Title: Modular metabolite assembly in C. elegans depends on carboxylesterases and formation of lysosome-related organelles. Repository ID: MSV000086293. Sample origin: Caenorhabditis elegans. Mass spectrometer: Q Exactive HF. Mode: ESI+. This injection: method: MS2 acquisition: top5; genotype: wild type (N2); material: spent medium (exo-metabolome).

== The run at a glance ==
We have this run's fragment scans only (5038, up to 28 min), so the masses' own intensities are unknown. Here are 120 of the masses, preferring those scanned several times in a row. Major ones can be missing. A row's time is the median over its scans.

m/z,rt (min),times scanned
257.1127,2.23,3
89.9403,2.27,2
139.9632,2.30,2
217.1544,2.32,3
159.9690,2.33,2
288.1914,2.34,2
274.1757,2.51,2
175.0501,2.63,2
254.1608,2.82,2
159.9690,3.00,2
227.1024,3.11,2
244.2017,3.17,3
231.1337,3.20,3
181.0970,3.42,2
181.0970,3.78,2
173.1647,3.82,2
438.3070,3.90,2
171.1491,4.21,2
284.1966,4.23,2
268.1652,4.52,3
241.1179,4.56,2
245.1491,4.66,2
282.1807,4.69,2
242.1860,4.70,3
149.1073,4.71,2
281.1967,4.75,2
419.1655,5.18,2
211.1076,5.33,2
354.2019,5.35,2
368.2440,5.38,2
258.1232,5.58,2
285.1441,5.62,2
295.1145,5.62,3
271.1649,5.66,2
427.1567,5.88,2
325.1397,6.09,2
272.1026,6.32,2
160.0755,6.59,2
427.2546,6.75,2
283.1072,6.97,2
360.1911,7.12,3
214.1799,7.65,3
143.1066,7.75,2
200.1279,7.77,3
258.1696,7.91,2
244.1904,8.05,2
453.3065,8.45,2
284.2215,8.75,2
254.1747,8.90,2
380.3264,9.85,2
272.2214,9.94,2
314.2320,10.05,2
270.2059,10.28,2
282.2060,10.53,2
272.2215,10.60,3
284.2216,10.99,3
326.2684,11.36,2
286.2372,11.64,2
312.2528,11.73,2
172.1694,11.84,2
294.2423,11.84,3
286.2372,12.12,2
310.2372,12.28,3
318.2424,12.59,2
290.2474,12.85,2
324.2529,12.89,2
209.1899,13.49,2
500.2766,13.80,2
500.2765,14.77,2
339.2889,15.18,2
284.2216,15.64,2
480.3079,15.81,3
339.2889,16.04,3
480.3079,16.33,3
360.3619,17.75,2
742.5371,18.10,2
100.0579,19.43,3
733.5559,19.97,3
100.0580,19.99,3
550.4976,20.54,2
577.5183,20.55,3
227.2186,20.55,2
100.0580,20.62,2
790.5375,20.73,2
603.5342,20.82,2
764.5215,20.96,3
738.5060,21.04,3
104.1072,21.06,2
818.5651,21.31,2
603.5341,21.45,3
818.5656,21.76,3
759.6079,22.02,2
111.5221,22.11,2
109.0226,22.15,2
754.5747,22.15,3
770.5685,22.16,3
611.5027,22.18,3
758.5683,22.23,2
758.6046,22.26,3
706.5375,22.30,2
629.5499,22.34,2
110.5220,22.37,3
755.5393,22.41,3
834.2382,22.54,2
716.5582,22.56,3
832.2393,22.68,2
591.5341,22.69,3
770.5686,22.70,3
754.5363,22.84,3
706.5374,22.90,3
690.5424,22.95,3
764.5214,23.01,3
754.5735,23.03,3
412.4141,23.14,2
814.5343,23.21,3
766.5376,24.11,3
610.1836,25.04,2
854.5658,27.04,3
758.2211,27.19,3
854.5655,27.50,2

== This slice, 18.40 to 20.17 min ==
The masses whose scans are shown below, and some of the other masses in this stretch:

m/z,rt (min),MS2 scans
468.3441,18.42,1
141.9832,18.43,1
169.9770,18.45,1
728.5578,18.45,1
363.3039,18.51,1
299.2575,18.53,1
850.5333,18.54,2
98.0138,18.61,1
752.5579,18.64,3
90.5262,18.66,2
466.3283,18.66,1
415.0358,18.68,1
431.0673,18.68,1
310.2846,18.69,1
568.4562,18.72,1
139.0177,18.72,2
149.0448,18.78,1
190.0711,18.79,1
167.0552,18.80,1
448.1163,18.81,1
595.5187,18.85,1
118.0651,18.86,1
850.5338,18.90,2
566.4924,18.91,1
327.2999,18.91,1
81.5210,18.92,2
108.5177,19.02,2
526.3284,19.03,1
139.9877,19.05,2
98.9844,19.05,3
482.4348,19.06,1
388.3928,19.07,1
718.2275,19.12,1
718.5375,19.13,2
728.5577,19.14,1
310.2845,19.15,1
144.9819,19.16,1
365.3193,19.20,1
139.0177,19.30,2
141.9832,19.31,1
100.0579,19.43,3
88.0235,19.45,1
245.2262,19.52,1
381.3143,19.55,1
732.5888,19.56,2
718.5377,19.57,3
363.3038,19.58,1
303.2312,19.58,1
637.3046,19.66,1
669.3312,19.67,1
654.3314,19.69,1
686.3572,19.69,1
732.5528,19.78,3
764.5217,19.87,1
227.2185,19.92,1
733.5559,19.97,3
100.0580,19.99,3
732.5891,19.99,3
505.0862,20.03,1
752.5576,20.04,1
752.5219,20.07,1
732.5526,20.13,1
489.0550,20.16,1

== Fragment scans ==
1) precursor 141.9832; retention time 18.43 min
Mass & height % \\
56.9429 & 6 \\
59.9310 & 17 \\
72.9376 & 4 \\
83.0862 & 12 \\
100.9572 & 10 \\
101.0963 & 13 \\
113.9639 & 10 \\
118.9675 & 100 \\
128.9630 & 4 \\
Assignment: Reads as inorganic or metal-containing ion. (p = 0.80)

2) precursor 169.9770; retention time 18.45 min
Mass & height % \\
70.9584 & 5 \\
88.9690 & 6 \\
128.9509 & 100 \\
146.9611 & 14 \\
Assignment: Reads as inorganic or metal-containing ion. (p = 0.80)

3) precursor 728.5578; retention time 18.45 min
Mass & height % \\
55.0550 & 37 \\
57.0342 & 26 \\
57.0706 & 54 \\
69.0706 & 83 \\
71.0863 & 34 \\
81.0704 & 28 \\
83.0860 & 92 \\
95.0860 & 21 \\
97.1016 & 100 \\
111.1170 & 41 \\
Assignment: Best ion formula, uncertain: C41H79NO7P+. (p = 0.90)

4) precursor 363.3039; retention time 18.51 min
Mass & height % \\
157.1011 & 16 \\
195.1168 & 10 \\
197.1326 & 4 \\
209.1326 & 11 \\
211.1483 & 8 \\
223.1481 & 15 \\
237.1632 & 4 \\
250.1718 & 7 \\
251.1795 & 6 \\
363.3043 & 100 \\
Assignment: The ion is C27H39+. (p = 0.91)

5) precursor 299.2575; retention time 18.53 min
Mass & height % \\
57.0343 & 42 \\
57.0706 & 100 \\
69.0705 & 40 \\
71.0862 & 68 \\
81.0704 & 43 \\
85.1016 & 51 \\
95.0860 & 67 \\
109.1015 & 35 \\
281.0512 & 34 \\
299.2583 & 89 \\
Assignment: Likely the lipid MG 15:0 (C18H36O4, [M+H-H2O]+). (p = 0.81)

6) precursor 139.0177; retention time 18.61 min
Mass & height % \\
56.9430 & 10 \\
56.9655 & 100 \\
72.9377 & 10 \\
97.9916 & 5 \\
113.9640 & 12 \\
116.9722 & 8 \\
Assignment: Reads as inorganic or metal-containing ion. (p = 0.80)

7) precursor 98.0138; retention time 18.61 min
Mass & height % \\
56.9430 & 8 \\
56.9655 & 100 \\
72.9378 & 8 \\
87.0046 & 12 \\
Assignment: Reads as inorganic or metal-containing ion. (p = 0.80)

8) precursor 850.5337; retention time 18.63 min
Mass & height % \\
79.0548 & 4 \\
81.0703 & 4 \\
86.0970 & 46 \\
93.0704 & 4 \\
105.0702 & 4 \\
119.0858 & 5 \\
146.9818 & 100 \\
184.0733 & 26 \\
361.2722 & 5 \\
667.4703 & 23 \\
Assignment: Likely formula C48H78NO8P ([M+Na]+, ion C48H78NNaO8P+). (p = 0.90) Likely class: Glycerophospholipids.

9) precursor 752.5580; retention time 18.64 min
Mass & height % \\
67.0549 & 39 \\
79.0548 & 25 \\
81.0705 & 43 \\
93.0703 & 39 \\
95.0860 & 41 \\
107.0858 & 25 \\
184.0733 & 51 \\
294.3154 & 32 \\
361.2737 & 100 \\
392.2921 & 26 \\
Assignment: Assigned ions: 361.2737 C23H37O3+, 184.0733 C5H15NO4P+, 81.0705 C6H9+. The ion is C43H79NO7P+. (p = 1.00)

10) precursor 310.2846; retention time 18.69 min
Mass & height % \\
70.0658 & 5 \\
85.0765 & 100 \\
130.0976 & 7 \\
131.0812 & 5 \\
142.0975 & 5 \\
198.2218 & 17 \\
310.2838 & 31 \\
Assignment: Assigned ions: 198.2218 C13H28N+, 85.0765 C4H9N2+. Best ion formula, uncertain: C18H36N3O+. (p = 0.79)

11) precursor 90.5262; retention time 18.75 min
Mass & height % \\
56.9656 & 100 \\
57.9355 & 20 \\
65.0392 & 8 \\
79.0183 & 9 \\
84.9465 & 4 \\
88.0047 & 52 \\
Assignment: Formula: undetermined. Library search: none.

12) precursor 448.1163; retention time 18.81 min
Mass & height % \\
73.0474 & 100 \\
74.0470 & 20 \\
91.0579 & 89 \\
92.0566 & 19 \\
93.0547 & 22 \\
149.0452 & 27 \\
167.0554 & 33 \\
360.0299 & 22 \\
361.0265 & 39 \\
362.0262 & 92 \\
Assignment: Reads as metal adduct ion. (p = 0.89)

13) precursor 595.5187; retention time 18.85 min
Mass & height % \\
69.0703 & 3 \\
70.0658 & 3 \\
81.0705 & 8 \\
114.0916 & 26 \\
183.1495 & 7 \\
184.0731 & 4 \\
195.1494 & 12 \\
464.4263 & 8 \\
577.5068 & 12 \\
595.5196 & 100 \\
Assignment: Low-mass fragments fit 114.0916 C6H12NO+, 81.0705 C6H9+, 70.0658 C4H8N+, 69.0703 C5H9+. Formula: undetermined. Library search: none.

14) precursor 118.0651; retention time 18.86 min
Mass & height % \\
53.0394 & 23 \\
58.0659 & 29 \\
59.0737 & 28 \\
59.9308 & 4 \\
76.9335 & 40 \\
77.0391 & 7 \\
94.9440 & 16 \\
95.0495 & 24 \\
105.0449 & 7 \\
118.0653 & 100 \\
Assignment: Peaks explained: 77.0391 C6H5+, 53.0394 C4H5+. The ion is C8H8N+.

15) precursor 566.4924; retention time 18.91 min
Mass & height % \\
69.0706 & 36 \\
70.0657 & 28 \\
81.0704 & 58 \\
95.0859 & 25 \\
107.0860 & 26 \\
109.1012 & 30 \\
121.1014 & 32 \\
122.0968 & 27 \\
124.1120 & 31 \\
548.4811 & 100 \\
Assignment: Best ion formula, uncertain: C38H64NO2+. (p = 0.76)

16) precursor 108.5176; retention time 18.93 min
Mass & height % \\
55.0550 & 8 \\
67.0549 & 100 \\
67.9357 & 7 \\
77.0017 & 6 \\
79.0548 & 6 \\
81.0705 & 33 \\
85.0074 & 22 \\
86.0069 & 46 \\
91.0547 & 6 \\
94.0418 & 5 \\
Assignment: Formula: undetermined. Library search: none.

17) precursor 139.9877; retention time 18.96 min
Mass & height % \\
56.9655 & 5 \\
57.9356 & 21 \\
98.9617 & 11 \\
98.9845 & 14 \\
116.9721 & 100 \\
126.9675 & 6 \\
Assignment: Reads as inorganic or metal-containing ion. (p = 0.80)

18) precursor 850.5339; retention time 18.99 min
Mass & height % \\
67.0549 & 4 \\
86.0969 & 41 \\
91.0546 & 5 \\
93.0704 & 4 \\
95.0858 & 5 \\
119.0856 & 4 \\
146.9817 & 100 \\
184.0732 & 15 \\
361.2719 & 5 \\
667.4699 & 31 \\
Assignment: Likely formula C48H78NO8P ([M+Na]+, ion C48H78NNaO8P+). (p = 0.90) Likely class: Glycerophospholipids.

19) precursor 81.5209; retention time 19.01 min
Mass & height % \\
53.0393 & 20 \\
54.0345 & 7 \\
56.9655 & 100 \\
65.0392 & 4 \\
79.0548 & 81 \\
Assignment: Formula: undetermined. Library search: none.

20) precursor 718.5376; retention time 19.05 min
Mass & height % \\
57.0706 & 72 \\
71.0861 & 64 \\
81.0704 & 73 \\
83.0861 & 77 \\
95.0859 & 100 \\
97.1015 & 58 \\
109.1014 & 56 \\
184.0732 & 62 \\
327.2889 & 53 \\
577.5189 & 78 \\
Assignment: Peaks explained: 577.5189 C37H69O4+, 95.0859 C7H11+, 83.0861 C6H11+. The ion is C39H77NO8P+. (p = 1.00) Likely class: Glycerophospholipids.

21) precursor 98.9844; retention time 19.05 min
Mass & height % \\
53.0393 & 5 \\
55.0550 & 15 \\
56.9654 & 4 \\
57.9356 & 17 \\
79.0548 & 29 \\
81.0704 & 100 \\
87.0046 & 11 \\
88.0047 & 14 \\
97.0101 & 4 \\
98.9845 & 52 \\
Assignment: Best ion formula, uncertain: H4O4P+. May be an in-source fragment. Much of the strong signal is not assigned to this ion.

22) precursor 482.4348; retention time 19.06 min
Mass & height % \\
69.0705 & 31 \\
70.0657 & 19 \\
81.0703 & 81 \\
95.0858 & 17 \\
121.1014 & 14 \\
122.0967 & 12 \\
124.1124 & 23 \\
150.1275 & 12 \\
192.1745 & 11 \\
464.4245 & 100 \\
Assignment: Assigned ions: 124.1124 C8H14N+, 81.0703 C6H9+, 69.0705 C5H9+. Best ion formula, uncertain: C33H56NO+. (p = 0.65)

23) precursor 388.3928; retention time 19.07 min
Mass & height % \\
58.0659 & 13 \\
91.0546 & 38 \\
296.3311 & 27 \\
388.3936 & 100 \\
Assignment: [M]+ of C27H50N: N-Benzyldimethylstearyl ammonium, CCCCCCCCCCCCCCCCCC[N+](C)(C)Cc1ccccc1, or an isomer much like it. (p = 0.97) Likely class: Benzene and substituted derivatives.

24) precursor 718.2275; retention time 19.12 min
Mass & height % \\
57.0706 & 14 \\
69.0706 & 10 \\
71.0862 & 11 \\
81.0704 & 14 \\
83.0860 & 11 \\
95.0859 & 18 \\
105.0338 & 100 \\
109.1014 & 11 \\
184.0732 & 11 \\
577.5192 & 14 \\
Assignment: Low-mass fragments fit 109.1014 C8H13+, 95.0859 C7H11+, 83.0860 C6H11+, 81.0704 C6H9+, 71.0862 C5H11+. Tentative formulas, best first: C41H36NO11+, score 0.54. Top candidate: [M+H]+ of C41H35NO11. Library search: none.

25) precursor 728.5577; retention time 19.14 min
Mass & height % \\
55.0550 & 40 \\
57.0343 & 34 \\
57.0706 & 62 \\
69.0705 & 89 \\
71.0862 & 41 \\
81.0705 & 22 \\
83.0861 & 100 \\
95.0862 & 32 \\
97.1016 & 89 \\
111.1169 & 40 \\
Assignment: Best ion formula, uncertain: C41H79NO7P+. (p = 0.90)

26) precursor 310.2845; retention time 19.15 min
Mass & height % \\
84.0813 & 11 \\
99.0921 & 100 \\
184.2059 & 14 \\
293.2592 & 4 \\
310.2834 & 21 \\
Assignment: Best ion formula, uncertain: C18H36N3O+. (p = 0.64)

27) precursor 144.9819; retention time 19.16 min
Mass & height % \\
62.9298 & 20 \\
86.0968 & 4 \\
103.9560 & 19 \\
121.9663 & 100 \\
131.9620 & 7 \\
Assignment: Reads as inorganic or metal-containing ion. (p = 0.80)

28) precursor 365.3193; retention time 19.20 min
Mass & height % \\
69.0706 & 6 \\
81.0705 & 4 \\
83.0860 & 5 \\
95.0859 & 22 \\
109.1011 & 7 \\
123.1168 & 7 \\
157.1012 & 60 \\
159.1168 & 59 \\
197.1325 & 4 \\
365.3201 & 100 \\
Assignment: Best ion formula, uncertain: C27H41+. (p = 0.78)

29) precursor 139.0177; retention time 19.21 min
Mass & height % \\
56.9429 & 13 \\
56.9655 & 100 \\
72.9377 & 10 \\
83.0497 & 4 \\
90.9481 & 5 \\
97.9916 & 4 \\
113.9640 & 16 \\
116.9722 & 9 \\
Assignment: Reads as inorganic or metal-containing ion. (p = 0.80)

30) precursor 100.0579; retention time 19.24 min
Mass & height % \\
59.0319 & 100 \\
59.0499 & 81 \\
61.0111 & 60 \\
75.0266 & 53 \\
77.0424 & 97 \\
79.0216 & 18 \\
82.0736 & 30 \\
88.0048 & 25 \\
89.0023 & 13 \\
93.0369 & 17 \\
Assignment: Formula: undetermined. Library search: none.

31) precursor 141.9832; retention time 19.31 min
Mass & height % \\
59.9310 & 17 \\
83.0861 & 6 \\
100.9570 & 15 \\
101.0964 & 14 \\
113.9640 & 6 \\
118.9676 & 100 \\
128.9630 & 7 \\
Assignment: Reads as inorganic or metal-containing ion. (p = 0.80)

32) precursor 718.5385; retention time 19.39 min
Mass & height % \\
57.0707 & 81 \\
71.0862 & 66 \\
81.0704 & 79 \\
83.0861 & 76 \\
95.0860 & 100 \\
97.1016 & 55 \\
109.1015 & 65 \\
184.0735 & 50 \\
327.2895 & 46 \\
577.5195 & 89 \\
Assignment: Assigned ions: 577.5195 C37H69O4+, 95.0860 C7H11+, 57.0707 C4H9+. The ion is C39H77NO8P+. (p = 1.00) Likely class: Glycerophospholipids.

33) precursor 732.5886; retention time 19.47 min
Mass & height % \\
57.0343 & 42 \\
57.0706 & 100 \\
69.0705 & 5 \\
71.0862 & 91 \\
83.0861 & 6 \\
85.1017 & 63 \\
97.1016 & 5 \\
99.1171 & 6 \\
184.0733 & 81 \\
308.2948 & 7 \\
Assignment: Level 3: PC O-33:1 | C41H82NO7P | [M+H]+. Only the total of carbons and double bonds is known.

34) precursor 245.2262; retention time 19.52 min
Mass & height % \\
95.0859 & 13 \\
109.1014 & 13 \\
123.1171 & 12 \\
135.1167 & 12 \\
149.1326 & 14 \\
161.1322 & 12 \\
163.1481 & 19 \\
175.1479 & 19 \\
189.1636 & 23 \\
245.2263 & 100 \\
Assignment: The ion is C18H29+. (p = 1.00).
Candidates for C18H30O [M+H-H2O]+, with the chance of each: octadeca-7,9,12,15-tetraen-6-ol, CCC=CCC=CCC=CC=CC(O)CCCCC (26%) | octadeca-3,6,10,12-tetraen-9-ol, CCC=CCC=CCC(O)C=CC=CCCCCC (6%) | octadeca-4,6,9,12-tetraen-3-ol, CCCCCC=CCC=CCC=CC=CC(O)CC (4%) | not listed (64%)

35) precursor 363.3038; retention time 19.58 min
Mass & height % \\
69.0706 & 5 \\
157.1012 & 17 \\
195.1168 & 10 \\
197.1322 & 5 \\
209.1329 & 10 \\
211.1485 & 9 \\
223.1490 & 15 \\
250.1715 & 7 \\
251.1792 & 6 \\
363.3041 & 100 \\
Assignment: The ion is C27H39+. (p = 0.91)

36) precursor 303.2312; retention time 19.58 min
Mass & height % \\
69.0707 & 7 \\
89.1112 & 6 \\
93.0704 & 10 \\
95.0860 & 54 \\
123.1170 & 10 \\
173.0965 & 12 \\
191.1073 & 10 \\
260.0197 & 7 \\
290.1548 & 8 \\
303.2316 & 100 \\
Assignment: The ion is C20H31O2+. (p = 0.98).
Candidates for C20H30O2 [M+H]+, with the chance of each: 17beta-Hydroxy-17-methyl-5alpha-androst-9(11)-en-3-one, CC12CCC(=O)CC1CCC1C2=CCC2(C)C1CCC2(C)O (14%) | CC1CCC2C(=CCCC2(C)C)C1(C)CCC1=CC(=O)OC1 (3%) | not listed (83%)

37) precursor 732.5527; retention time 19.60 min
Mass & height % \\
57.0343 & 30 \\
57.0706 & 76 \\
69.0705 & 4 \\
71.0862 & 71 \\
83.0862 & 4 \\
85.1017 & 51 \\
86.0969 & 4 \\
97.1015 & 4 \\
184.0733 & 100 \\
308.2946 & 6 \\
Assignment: Fragments are those of a phosphatidylcholine. Mass fits PC 32:1, C40H78NO8P, as [M+H]+.

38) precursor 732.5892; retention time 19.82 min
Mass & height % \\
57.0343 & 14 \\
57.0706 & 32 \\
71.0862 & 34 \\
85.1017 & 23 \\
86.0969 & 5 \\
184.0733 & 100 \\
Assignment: Level 3: PC O-33:1 | C41H82NO7P | [M+H]+.

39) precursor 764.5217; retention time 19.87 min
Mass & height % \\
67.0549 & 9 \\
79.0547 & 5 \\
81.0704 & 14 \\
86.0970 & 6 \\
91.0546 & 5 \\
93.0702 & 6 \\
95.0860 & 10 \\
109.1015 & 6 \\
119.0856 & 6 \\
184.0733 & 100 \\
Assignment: The ion is C43H75NO8P+. (p = 0.99) Likely class: Glycerophospholipids.

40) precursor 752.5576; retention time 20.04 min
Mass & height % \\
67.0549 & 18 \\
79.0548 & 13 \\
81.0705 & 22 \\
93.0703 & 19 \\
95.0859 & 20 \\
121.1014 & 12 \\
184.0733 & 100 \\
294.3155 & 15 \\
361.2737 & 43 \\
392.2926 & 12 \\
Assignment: The ion is C43H79NO7P+. (p = 0.99) Likely class: Glycerophospholipids.

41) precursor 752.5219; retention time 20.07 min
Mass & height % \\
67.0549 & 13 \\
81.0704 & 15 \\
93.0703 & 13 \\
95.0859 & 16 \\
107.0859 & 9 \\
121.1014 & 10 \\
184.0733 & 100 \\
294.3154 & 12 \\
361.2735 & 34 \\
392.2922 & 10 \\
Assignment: Assigned product ions: 184.0733 C5H15NO4P+, 95.0859 C7H11+. PC 34:5, C42H74NO8P, [M+H]+; phosphatidylcholine by its class-specific fragments. Sum composition; the individual chains are not resolved.

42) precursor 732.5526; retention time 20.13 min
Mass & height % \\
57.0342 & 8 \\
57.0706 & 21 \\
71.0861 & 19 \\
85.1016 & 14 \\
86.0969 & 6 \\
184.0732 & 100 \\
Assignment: Assigned ions: 184.0732 C5H15NO4P+, 71.0861 C5H11+, 57.0706 C4H9+. Lipid: PC 32:1 (C40H78NO8P, [M+H]+).

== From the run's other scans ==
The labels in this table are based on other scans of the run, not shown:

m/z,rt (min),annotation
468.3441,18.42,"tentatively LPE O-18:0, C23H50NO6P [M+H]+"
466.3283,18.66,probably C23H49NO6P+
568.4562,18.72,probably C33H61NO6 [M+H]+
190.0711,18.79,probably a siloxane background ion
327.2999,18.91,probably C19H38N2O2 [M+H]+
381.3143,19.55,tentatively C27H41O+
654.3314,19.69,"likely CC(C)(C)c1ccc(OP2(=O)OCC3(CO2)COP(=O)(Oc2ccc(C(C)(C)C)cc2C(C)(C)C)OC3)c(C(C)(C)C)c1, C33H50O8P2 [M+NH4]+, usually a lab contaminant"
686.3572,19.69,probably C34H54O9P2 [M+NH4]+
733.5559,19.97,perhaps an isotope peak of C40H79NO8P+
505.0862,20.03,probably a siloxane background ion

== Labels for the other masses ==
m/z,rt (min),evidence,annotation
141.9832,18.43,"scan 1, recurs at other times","probably an inorganic or metal-containing ion (perhaps background, or a peak's tail)"
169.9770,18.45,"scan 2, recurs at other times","probably an inorganic or metal-containing ion (perhaps background, or a peak's tail)"
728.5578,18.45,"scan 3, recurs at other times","tentatively C41H79NO7P+ (perhaps background, or a peak's tail)"
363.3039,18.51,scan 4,C27H39+
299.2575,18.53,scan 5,"likely MG 15:0, C18H36O4 [M+H-H2O]+"
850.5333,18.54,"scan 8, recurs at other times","probably C48H78NO8P [M+Na]+ (perhaps background, or a peak's tail)"
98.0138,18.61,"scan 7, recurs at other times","probably an inorganic or metal-containing ion (perhaps background, or a peak's tail)"
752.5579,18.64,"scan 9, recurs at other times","C43H79NO7P+ (perhaps background, or a peak's tail)"
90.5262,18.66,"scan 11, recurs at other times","unknown (perhaps background, or a peak's tail)"
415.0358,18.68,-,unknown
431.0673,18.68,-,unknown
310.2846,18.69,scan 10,tentatively C18H36N3O+
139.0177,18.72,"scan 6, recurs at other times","probably an inorganic or metal-containing ion (perhaps background, or a peak's tail)"
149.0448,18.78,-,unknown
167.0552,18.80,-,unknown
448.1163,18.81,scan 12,probably a metal adduct ion
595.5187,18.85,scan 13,unknown
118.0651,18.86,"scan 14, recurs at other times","probably C8H8N+ (perhaps background, or a peak's tail)"
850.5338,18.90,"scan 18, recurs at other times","probably C48H78NO8P [M+Na]+ (perhaps background, or a peak's tail)"
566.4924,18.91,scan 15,tentatively C38H64NO2+
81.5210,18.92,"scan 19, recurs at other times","unknown (perhaps background, or a peak's tail)"
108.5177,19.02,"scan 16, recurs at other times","unknown (perhaps background, or a peak's tail)"
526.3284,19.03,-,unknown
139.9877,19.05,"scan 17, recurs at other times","probably an inorganic or metal-containing ion (perhaps background, or a peak's tail)"
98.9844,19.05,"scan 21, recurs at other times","tentatively H4O4P+ (the spectrum may be mixed) (perhaps background, or a peak's tail)"
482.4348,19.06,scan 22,tentatively C33H56NO+
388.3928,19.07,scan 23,"N-Benzyldimethylstearyl ammonium or an isomer, C27H50N [M]+, usually a lab contaminant"
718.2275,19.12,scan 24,unknown
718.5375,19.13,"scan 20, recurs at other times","C39H77NO8P+ (perhaps background, or a peak's tail)"
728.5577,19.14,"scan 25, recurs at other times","tentatively C41H79NO7P+ (perhaps background, or a peak's tail)"
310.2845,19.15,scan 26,tentatively C18H36N3O+
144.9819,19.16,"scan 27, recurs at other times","probably an inorganic or metal-containing ion (perhaps background, or a peak's tail)"
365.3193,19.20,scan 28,tentatively C27H41+
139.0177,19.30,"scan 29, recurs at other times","probably an inorganic or metal-containing ion (perhaps background, or a peak's tail)"
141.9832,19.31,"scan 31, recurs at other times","probably an inorganic or metal-containing ion (perhaps background, or a peak's tail)"
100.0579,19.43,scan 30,unknown
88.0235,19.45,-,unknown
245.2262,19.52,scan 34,C18H29+
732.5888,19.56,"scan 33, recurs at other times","PC O-33:1, C41H82NO7P [M+H]+ (perhaps background, or a peak's tail)"
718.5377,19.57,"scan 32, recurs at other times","C39H77NO8P+ (perhaps background, or a peak's tail)"
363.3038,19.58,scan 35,C27H39+
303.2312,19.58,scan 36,C20H31O2+
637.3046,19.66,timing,"probably [M+H]+ of the molecule that gives 654.3314 (C33H50O8P2), usually a lab contaminant"
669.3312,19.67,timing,probably [M+H]+ of the molecule that gives 686.3572 (C34H54O9P2)
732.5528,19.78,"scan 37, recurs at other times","PC 32:1, C40H78NO8P [M+H]+ (perhaps background, or a peak's tail)"
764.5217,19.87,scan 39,C43H75NO8P+
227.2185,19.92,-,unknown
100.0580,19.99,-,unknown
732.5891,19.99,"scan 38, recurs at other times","PC O-33:1, C41H82NO7P [M+H]+ (perhaps background, or a peak's tail)"
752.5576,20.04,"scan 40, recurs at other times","C43H79NO7P+ (perhaps background, or a peak's tail)"
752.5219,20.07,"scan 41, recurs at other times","PC 34:5, C42H74NO8P [M+H]+ (perhaps background, or a peak's tail)"
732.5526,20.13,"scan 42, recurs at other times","PC 32:1, C40H78NO8P [M+H]+ (perhaps background, or a peak's tail)"
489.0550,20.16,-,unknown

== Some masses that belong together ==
- At 19.69 min, 2 masses probably come from one molecule, likely CC(C)(C)c1ccc(OP2(=O)OCC3(CO2)COP(=O)(Oc2ccc(C(C)(C)C)cc2C(C)(C)C)OC3)c(C(C)(C)C)c1 (C33H50O8P2), usually a lab contaminant: 654.3314 [M+NH4]+ and 637.3046 [M+H]+.
- At 19.69 min, 2 masses probably come from one molecule, C34H54O9P2: 686.3572 [M+NH4]+ and 669.3312 [M+H]+.